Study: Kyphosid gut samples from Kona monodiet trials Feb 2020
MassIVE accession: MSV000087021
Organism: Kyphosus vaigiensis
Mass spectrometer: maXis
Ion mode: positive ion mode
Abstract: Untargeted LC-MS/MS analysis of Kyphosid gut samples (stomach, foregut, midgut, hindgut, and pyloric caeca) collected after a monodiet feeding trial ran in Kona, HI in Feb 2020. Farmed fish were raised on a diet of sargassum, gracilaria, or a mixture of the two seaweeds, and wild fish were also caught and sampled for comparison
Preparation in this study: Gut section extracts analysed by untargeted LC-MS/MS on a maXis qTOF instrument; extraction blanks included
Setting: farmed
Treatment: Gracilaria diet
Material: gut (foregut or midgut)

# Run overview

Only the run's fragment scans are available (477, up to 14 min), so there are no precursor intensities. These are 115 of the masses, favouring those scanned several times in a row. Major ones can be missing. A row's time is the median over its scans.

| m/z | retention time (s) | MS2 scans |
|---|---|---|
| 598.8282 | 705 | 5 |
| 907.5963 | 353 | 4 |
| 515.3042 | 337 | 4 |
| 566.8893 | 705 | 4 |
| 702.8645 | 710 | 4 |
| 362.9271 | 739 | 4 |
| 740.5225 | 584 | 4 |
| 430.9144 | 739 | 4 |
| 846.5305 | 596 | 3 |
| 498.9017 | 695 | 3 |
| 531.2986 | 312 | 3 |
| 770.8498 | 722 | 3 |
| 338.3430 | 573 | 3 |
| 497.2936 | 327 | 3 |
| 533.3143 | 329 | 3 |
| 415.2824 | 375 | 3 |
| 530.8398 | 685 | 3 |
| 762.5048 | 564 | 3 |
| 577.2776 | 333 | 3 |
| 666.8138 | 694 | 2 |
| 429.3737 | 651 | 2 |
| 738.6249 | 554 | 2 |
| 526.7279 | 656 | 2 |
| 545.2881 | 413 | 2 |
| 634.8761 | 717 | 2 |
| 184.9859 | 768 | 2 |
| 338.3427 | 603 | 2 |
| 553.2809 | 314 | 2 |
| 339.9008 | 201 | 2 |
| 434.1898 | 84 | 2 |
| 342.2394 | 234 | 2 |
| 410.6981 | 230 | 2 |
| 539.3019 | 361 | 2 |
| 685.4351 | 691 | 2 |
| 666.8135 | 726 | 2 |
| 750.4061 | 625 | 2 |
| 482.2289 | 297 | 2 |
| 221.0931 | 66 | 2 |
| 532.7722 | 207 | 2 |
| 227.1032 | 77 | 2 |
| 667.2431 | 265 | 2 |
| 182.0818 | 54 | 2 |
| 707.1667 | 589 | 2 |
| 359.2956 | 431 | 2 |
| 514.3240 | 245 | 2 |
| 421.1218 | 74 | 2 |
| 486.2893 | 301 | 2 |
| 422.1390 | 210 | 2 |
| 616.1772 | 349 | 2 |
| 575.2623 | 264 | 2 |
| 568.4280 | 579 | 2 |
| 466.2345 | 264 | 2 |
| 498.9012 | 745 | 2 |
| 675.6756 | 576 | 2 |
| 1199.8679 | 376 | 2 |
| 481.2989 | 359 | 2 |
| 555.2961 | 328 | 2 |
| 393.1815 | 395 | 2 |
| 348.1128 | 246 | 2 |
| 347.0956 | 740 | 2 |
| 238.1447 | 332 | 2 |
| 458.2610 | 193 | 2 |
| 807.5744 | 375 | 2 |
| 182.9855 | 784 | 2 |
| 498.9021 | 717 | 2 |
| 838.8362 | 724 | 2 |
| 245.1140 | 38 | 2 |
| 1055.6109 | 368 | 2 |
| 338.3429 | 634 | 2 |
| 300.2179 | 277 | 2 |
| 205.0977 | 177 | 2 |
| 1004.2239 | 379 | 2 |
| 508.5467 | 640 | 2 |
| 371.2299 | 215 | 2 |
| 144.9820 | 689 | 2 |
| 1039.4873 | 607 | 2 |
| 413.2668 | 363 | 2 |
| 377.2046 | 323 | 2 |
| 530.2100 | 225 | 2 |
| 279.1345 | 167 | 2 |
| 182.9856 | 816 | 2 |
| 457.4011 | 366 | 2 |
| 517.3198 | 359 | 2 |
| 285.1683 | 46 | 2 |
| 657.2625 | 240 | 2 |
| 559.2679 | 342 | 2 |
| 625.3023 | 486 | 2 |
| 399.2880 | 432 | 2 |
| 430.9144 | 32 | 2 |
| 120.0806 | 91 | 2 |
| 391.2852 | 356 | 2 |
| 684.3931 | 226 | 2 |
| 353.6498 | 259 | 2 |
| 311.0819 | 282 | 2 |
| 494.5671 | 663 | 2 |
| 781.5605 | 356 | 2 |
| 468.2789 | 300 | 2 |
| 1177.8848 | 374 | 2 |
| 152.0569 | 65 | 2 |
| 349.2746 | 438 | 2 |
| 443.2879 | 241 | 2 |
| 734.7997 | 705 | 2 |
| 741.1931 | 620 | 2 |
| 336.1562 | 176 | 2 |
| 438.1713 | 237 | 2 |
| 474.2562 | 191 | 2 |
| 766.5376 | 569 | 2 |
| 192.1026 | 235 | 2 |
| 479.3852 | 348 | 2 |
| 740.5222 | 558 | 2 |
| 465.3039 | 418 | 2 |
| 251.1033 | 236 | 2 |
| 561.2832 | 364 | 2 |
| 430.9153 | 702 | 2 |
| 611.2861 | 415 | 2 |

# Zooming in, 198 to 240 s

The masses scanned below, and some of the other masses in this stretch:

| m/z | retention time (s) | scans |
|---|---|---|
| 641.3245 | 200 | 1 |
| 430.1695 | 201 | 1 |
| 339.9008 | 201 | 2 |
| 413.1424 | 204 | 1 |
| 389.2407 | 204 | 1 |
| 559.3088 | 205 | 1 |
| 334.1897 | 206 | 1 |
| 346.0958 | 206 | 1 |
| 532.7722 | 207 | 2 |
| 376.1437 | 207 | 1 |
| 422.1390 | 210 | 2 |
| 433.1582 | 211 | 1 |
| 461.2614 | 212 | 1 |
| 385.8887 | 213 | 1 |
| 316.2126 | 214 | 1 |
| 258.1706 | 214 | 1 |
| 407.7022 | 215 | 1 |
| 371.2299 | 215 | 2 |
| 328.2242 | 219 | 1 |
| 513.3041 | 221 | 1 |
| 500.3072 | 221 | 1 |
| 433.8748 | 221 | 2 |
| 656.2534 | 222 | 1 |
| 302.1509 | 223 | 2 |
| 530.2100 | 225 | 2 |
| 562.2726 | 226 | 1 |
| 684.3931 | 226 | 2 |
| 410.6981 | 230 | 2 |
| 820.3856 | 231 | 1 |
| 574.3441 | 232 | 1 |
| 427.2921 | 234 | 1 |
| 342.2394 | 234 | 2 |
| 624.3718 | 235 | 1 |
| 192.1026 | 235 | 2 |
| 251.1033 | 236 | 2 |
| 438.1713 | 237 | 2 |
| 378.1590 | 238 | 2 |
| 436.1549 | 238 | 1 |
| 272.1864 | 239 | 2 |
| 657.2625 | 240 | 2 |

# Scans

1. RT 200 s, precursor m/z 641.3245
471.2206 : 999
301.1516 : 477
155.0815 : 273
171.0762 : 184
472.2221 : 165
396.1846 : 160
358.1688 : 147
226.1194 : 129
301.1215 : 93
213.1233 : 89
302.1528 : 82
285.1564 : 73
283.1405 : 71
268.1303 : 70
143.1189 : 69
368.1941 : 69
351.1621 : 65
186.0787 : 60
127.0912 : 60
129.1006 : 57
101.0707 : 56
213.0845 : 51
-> By mass alone: 171.0762 C7H11N2O3+, 155.0815 C7H11N2O2+, 101.0707 C4H9N2O+.

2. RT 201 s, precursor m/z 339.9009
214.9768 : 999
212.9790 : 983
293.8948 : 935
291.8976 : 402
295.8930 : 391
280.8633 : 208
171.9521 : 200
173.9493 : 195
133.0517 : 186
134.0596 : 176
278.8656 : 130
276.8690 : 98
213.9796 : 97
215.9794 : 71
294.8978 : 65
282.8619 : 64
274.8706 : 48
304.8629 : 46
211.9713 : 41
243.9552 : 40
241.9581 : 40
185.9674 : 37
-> Reads as inorganic or metal-containing ion. Estimated probability 0.80.

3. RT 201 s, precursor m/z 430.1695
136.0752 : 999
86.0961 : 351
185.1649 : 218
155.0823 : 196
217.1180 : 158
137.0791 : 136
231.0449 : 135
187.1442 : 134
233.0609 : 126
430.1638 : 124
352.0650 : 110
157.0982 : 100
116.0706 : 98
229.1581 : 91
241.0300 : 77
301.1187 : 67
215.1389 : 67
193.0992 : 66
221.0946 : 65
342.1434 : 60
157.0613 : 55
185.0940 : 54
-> By mass alone: 116.0706 C5H10NO2+, 86.0961 C5H12N+.

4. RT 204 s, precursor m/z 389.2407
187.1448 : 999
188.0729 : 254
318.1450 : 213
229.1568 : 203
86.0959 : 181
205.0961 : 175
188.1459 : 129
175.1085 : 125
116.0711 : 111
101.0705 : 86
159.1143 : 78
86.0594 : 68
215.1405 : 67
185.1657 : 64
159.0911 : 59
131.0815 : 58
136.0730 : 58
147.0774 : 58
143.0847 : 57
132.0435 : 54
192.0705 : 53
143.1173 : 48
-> Likely formula C17H32N4O6 ([M+H]+, ion C17H33N4O6+). Estimated probability 0.90.
Peak formulas, by exact mass:
  86.0594 C4H8NO+
  86.0959 C5H12N+
  101.0705 C4H9N2O+
  116.0711 C5H10NO2+
  131.0815 C5H11N2O2+
  132.0435 C8H6NO+
  143.0847 C11H11+
  143.1173 C7H15N2O+
  159.0911 C10H11N2+
  175.1085 C7H15N2O3+
  185.1657 C10H21N2O+
  187.1448 C9H19N2O2+
  205.0961 C11H13N2O2+
  229.1568 C14H19N3+•

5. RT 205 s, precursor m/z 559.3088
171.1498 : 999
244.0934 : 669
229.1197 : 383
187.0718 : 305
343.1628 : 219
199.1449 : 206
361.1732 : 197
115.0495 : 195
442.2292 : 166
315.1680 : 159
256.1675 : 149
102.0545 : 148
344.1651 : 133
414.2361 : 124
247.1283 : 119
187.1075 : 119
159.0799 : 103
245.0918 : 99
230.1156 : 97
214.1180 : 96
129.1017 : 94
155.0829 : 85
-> Tentative composition C24H43N6O9+. Estimated probability 0.59.
Peak formulas, by exact mass:
  102.0545 C4H8NO2+
  115.0495 C4H7N2O2+
  129.1017 C6H13N2O+
  159.0799 C11H11O+
  171.1498 C9H19N2O+
  187.1075 C8H15N2O3+
  199.1449 C10H19N2O2+
  214.1180 C9H16N3O3+
  229.1197 C11H13N6+
  244.0934 C9H14N3O5+
  245.0918 C13H13N2O3+
  247.1283 C10H19N2O5+
  315.1680 C15H25NO6+•
  344.1651 C11H26N3O9+
  442.2292 C19H32N5O7+
Possible structures for C24H42N6O9 [M+H]+ (probability):
  CC(C)CC(NC(=O)C(CC(=O)O)NC(=O)C(CC(N)=O)NC(=O)C(NC(=O)C(N)C(C)C)C(C)C)C(=O)O (0.23)
  not listed (0.77)

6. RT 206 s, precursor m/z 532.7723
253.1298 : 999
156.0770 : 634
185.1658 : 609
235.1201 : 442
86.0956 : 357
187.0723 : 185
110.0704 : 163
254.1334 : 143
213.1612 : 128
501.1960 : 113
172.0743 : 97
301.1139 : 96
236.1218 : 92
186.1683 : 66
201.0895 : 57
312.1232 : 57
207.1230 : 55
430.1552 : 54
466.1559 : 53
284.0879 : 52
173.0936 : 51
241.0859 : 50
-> By mass alone: 110.0704 C5H8N3+, 86.0956 C5H12N+.

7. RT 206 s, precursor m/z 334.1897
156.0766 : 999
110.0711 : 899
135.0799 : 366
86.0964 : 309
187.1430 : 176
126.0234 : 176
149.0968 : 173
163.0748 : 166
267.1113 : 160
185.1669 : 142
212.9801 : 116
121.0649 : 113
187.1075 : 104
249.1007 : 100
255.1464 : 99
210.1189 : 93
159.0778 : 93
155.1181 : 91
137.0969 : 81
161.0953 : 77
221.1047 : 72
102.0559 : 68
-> By mass alone: 155.1181 C8H15N2O+, 149.0968 C10H13O+, 121.0649 C8H9O+, 110.0711 C5H8N3+, 86.0964 C5H12N+.

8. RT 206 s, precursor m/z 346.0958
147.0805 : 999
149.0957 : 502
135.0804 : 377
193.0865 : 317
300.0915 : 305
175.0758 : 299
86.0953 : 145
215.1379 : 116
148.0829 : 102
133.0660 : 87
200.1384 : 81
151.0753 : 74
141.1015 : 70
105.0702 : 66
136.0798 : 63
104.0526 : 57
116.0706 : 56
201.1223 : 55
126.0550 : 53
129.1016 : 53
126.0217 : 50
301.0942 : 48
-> Tentative composition C14H20NO7S+. Estimated probability 0.80.
Peak formulas, by exact mass:
  104.0526 C4H10NS+
  105.0702 C8H9+
  116.0706 C5H10NO2+
  126.0217 C2H8NO3S+
  126.0550 C6H8NO2+
  135.0804 C9H11O+
  136.0798 C5H14NOS+
  147.0805 C10H11O+
  149.0957 C10H13O+
  151.0753 C9H11O2+
  175.0758 C11H11O2+
  193.0865 C11H13O3+

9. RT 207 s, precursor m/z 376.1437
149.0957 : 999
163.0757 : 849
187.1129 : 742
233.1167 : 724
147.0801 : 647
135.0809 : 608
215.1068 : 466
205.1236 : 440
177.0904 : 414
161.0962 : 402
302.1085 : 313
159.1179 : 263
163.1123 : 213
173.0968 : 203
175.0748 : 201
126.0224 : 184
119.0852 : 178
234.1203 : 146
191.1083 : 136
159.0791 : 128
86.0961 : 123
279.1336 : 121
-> Likely formula C16H25NO7S ([M+H]+, ion C16H26NO7S+). Estimated probability 0.75.
Peak formulas, by exact mass:
  86.0961 C5H12N+
  119.0852 C9H11+
  126.0224 C2H8NO3S+
  135.0809 C9H11O+
  147.0801 C10H11O+
  149.0957 C10H13O+
  161.0962 C11H13O+
  163.0757 C10H11O2+
  163.1123 C11H15O+
  173.0968 C12H13O+
  175.0748 C11H11O2+
  177.0904 C11H13O2+
  215.1068 C14H15O2+
  233.1167 C14H17O3+

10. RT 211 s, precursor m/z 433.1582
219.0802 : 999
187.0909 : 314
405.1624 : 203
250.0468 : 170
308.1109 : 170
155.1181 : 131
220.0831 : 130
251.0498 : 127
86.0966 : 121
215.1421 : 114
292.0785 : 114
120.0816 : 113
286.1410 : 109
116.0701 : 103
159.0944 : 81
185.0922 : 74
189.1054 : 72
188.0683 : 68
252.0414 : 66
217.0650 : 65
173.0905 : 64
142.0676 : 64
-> Mass differences fit CO to 405.1624. By mass alone: 155.1181 C8H15N2O+, 116.0701 C5H10NO2+, 86.0966 C5H12N+.

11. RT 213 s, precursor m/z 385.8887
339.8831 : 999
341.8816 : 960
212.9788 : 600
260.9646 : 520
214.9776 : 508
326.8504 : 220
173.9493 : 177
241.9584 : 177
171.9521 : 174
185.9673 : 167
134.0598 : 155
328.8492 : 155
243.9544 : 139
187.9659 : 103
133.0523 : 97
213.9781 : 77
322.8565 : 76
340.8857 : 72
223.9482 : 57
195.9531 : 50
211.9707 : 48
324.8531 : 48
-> Reads as inorganic or metal-containing ion. Estimated probability 0.80.

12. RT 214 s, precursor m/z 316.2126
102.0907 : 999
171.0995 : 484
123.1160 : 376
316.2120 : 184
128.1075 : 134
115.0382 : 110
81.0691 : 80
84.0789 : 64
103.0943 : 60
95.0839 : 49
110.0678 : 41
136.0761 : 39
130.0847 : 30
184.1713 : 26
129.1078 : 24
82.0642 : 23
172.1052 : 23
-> Likely formula C16H29NO5 ([M+H]+, ion C16H30NO5+). Estimated probability 0.88.
Peak formulas, by exact mass:
  81.0691 C6H9+
  102.0907 C5H12NO+
  115.0382 C5H7O3+
  123.1160 C9H15+
  128.1075 C7H14NO+
  316.2120 precursor
Possible structures for C16H29NO5 [M+H]+ (probability):
  COC(=O)CCC(=O)OCCN1C(C)(C)CC(O)CC1(C)C (0.11)
  CC1(C)CC(OC(=O)CCCC(=O)O)CC(C)(C)N1CCO (in silico) (0.03)
  COC(=O)CCC(=O)OC1CC(C)(C)N(CCO)C(C)(C)C1 (in silico) (0.03)
  not listed (0.83)

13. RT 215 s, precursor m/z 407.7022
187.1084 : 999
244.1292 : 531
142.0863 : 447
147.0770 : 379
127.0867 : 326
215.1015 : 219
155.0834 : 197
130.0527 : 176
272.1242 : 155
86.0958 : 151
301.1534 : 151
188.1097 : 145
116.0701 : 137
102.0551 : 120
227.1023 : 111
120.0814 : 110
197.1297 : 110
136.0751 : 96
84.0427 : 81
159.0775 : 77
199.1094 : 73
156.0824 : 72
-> By mass alone: 142.0863 C7H12NO2+, 127.0867 C6H11N2O+, 120.0814 C8H10N+, 116.0701 C5H10NO2+, 102.0551 C4H8NO2+, 86.0958 C5H12N+.

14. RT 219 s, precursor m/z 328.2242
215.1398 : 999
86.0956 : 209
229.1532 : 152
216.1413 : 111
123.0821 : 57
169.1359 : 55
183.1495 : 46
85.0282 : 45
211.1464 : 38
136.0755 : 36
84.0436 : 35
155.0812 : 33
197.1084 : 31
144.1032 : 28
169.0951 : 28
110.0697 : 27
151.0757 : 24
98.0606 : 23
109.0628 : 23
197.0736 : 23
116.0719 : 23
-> Tentatively Ile-Pro-Val, CCC(C)C(N)C(=O)N1CCCC1C(=O)NC(C(=O)O)C(C)C or a related isomer (C16H29N3O4, [M+H]+). Estimated probability 0.52.
Peak formulas, by exact mass:
  85.0282 C4H5O2+
  86.0956 C5H12N+
  183.1495 C10H19N2O+
  215.1398 C10H19N2O3+
Possible structures for C16H29N3O4 [M+H]+ (probability):
  Ile-Pro-Val, CCC(C)C(N)C(=O)N1CCCC1C(=O)NC(C(=O)O)C(C)C (0.27)
  Leu-Pro-Val, CC(C)CC(N)C(=O)N1CCCC1C(=O)NC(C(=O)O)C(C)C (0.13)
  not listed (0.60)

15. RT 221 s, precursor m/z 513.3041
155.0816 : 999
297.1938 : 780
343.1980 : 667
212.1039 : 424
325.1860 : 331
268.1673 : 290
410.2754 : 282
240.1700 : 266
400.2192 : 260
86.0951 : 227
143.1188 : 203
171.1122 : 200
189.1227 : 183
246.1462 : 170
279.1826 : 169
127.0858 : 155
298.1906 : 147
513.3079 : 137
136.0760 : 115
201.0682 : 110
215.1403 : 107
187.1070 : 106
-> By mass alone: 155.0816 C7H11N2O2+, 136.0760 C8H10NO+.

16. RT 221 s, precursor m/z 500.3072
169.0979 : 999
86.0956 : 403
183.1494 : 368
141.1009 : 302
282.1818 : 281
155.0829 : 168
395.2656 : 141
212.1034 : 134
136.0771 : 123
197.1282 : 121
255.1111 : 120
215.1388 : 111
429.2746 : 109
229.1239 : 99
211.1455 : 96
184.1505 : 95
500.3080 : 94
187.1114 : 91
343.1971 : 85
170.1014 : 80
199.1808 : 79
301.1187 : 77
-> Likely formula C23H41N5O7 ([M+H]+, ion C23H42N5O7+). A better scan would help confirm this. Estimated probability 0.80.
Peak formulas, by exact mass:
  86.0956 C5H12N+
  169.0979 C8H13N2O2+
  183.1494 C10H19N2O+
  187.1114 C13H15O+
  197.1282 C10H17N2O2+
  199.1808 C11H23N2O+
  212.1034 C9H14N3O3+
  215.1388 C10H19N2O3+
  282.1818 C14H24N3O3+
  343.1971 C15H27N4O5+
  395.2656 C20H35N4O4+
  429.2746 C23H35N5O3+•
  500.3080 precursor
Possible structures for C23H41N5O7 [M+H]+ (probability):
  CCC(C)C(NC(=O)C(C)N)C(=O)NC(C(=O)N1CCCC1C(=O)NC(C(=O)O)C(C)C)C(C)O (in silico) (0.04)
  CC(C)CC(NC(=O)C(C)N)C(=O)NC(C(=O)N1CCCC1C(=O)NC(C(=O)O)C(C)C)C(C)O (in silico) (0.04)
  CCC(C)C(N)C(=O)NC(C)C(=O)NC(C(=O)N1CCCC1C(=O)NC(C(=O)O)C(C)C)C(C)O (in silico) (0.03)
  not listed (0.89)

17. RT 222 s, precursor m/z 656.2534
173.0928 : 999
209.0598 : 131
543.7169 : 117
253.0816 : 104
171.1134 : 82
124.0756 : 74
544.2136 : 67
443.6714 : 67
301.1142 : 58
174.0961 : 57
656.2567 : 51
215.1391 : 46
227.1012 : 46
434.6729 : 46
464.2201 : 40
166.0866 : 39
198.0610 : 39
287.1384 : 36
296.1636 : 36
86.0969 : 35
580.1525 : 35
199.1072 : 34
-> By mass alone: 124.0756 C7H10NO+. Ranked ion formulas (unconfirmed): C25H42N3O17+ 0.18.

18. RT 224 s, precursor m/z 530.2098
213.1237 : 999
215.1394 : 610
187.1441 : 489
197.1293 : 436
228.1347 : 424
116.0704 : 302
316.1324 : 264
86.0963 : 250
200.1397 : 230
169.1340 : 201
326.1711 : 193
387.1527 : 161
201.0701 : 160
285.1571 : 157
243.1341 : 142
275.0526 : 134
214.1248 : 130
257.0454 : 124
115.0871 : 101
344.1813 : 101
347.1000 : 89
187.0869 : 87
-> By mass alone: 169.1340 C9H17N2O+, 116.0704 C5H10NO2+, 115.0871 C5H11N2O+, 86.0963 C5H12N+.

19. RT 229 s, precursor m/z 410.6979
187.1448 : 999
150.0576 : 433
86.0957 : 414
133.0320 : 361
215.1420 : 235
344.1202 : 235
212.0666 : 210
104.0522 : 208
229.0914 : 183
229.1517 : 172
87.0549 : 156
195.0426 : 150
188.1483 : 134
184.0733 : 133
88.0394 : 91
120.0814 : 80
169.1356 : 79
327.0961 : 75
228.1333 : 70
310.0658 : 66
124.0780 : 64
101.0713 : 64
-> By mass alone: 120.0814 C8H10N+, 101.0713 C4H9N2O+, 88.0394 C3H6NO2+, 87.0549 C3H7N2O+, 86.0957 C5H12N+.

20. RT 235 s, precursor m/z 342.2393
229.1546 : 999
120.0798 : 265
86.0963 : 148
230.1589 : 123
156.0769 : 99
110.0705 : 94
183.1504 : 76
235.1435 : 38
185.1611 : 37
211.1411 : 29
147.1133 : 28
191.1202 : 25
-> Likely diprotin A, CCC(C)C(N)C(=O)N1CCCC1C(=O)NC(C(=O)O)C(C)CC or a close isomer (C17H31N3O4, [M+H]+). Estimated probability 0.89.
Peak formulas, by exact mass:
  86.0963 C5H12N+
  110.0705 C5H8N3+
  120.0798 C8H10N+
  156.0769 C6H10N3O2+
  229.1546 C11H21N2O3+
Possible structures for C17H31N3O4 [M+H]+ (probability):
  diprotin A, CCC(C)C(N)C(=O)N1CCCC1C(=O)NC(C(=O)O)C(C)CC (0.14)
  Leu-Pro-Ile, CCC(C)C(NC(=O)C1CCCN1C(=O)C(N)CC(C)C)C(=O)O (0.04)
  Ile-Pro-Leu, CCC(C)C(N)C(=O)N1CCCC1C(=O)NC(CC(C)C)C(=O)O (0.04)
  not listed (0.78)

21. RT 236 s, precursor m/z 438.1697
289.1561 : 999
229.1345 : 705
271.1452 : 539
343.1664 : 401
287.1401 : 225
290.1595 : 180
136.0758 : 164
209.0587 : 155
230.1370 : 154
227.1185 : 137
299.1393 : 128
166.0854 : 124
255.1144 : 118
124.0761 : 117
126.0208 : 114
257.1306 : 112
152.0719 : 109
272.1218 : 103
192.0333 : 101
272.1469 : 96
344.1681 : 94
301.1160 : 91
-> By mass alone: 136.0758 C8H10NO+, 124.0761 C7H10NO+.

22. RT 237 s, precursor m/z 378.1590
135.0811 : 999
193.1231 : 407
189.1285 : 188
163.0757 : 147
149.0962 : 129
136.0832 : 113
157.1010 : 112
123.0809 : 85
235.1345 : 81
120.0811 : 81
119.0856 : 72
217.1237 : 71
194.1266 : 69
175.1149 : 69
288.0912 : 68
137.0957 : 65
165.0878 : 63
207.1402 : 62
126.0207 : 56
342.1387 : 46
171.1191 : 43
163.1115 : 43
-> By mass alone: 157.1010 C12H13+, 149.0962 C10H13O+, 135.0811 C9H11O+, 123.0809 C8H11O+, 120.0811 C8H10N+, 119.0856 C9H11+.

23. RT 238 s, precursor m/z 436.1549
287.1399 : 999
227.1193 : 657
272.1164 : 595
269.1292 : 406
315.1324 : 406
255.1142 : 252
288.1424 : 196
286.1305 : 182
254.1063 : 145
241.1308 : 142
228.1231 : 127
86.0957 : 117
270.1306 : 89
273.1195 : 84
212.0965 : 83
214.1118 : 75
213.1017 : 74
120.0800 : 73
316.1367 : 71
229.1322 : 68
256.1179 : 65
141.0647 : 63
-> By mass alone: 120.0800 C8H10N+, 86.0957 C5H12N+.

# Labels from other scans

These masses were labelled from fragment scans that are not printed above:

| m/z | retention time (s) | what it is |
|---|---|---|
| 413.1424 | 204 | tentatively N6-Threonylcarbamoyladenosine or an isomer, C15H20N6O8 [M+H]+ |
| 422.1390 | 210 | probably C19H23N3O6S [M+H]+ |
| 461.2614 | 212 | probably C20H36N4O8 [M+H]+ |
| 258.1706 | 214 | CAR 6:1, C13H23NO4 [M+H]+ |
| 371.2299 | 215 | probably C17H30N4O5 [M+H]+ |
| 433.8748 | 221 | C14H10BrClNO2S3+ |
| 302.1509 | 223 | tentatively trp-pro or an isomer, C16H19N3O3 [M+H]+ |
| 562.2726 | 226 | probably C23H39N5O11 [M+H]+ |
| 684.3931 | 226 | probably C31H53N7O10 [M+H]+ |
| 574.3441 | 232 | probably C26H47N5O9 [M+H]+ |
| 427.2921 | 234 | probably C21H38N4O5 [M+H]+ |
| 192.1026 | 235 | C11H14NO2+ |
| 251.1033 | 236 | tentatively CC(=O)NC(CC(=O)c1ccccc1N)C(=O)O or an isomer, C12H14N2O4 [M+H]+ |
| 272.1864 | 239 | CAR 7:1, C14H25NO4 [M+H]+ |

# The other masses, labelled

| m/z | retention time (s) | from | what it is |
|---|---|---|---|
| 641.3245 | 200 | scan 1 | not assigned |
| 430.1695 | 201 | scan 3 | not assigned |
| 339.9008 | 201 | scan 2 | probably an inorganic or metal-containing ion |
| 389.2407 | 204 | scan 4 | probably C17H32N4O6 [M+H]+ |
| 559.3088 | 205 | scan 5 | tentatively C24H43N6O9+ |
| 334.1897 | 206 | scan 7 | not assigned |
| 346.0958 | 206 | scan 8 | tentatively C14H20NO7S+ |
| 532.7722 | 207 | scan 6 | not assigned |
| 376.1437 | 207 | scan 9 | probably C16H25NO7S [M+H]+ |
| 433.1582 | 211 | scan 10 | not assigned |
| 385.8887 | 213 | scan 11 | probably an inorganic or metal-containing ion |
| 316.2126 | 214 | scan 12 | probably C16H29NO5 [M+H]+ |
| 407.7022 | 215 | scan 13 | not assigned |
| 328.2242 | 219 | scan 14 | tentatively Ile-Pro-Val or an isomer, C16H29N3O4 [M+H]+ |
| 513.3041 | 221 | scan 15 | not assigned |
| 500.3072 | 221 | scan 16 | probably C23H41N5O7 [M+H]+ |
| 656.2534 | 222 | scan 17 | not assigned |
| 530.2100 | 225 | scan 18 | not assigned |
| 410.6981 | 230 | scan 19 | not assigned |
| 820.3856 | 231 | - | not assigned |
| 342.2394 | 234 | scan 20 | likely diprotin A or an isomer, C17H31N3O4 [M+H]+ |
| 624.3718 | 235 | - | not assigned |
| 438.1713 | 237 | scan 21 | not assigned |
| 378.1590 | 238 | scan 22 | not assigned |
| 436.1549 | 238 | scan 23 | not assigned |
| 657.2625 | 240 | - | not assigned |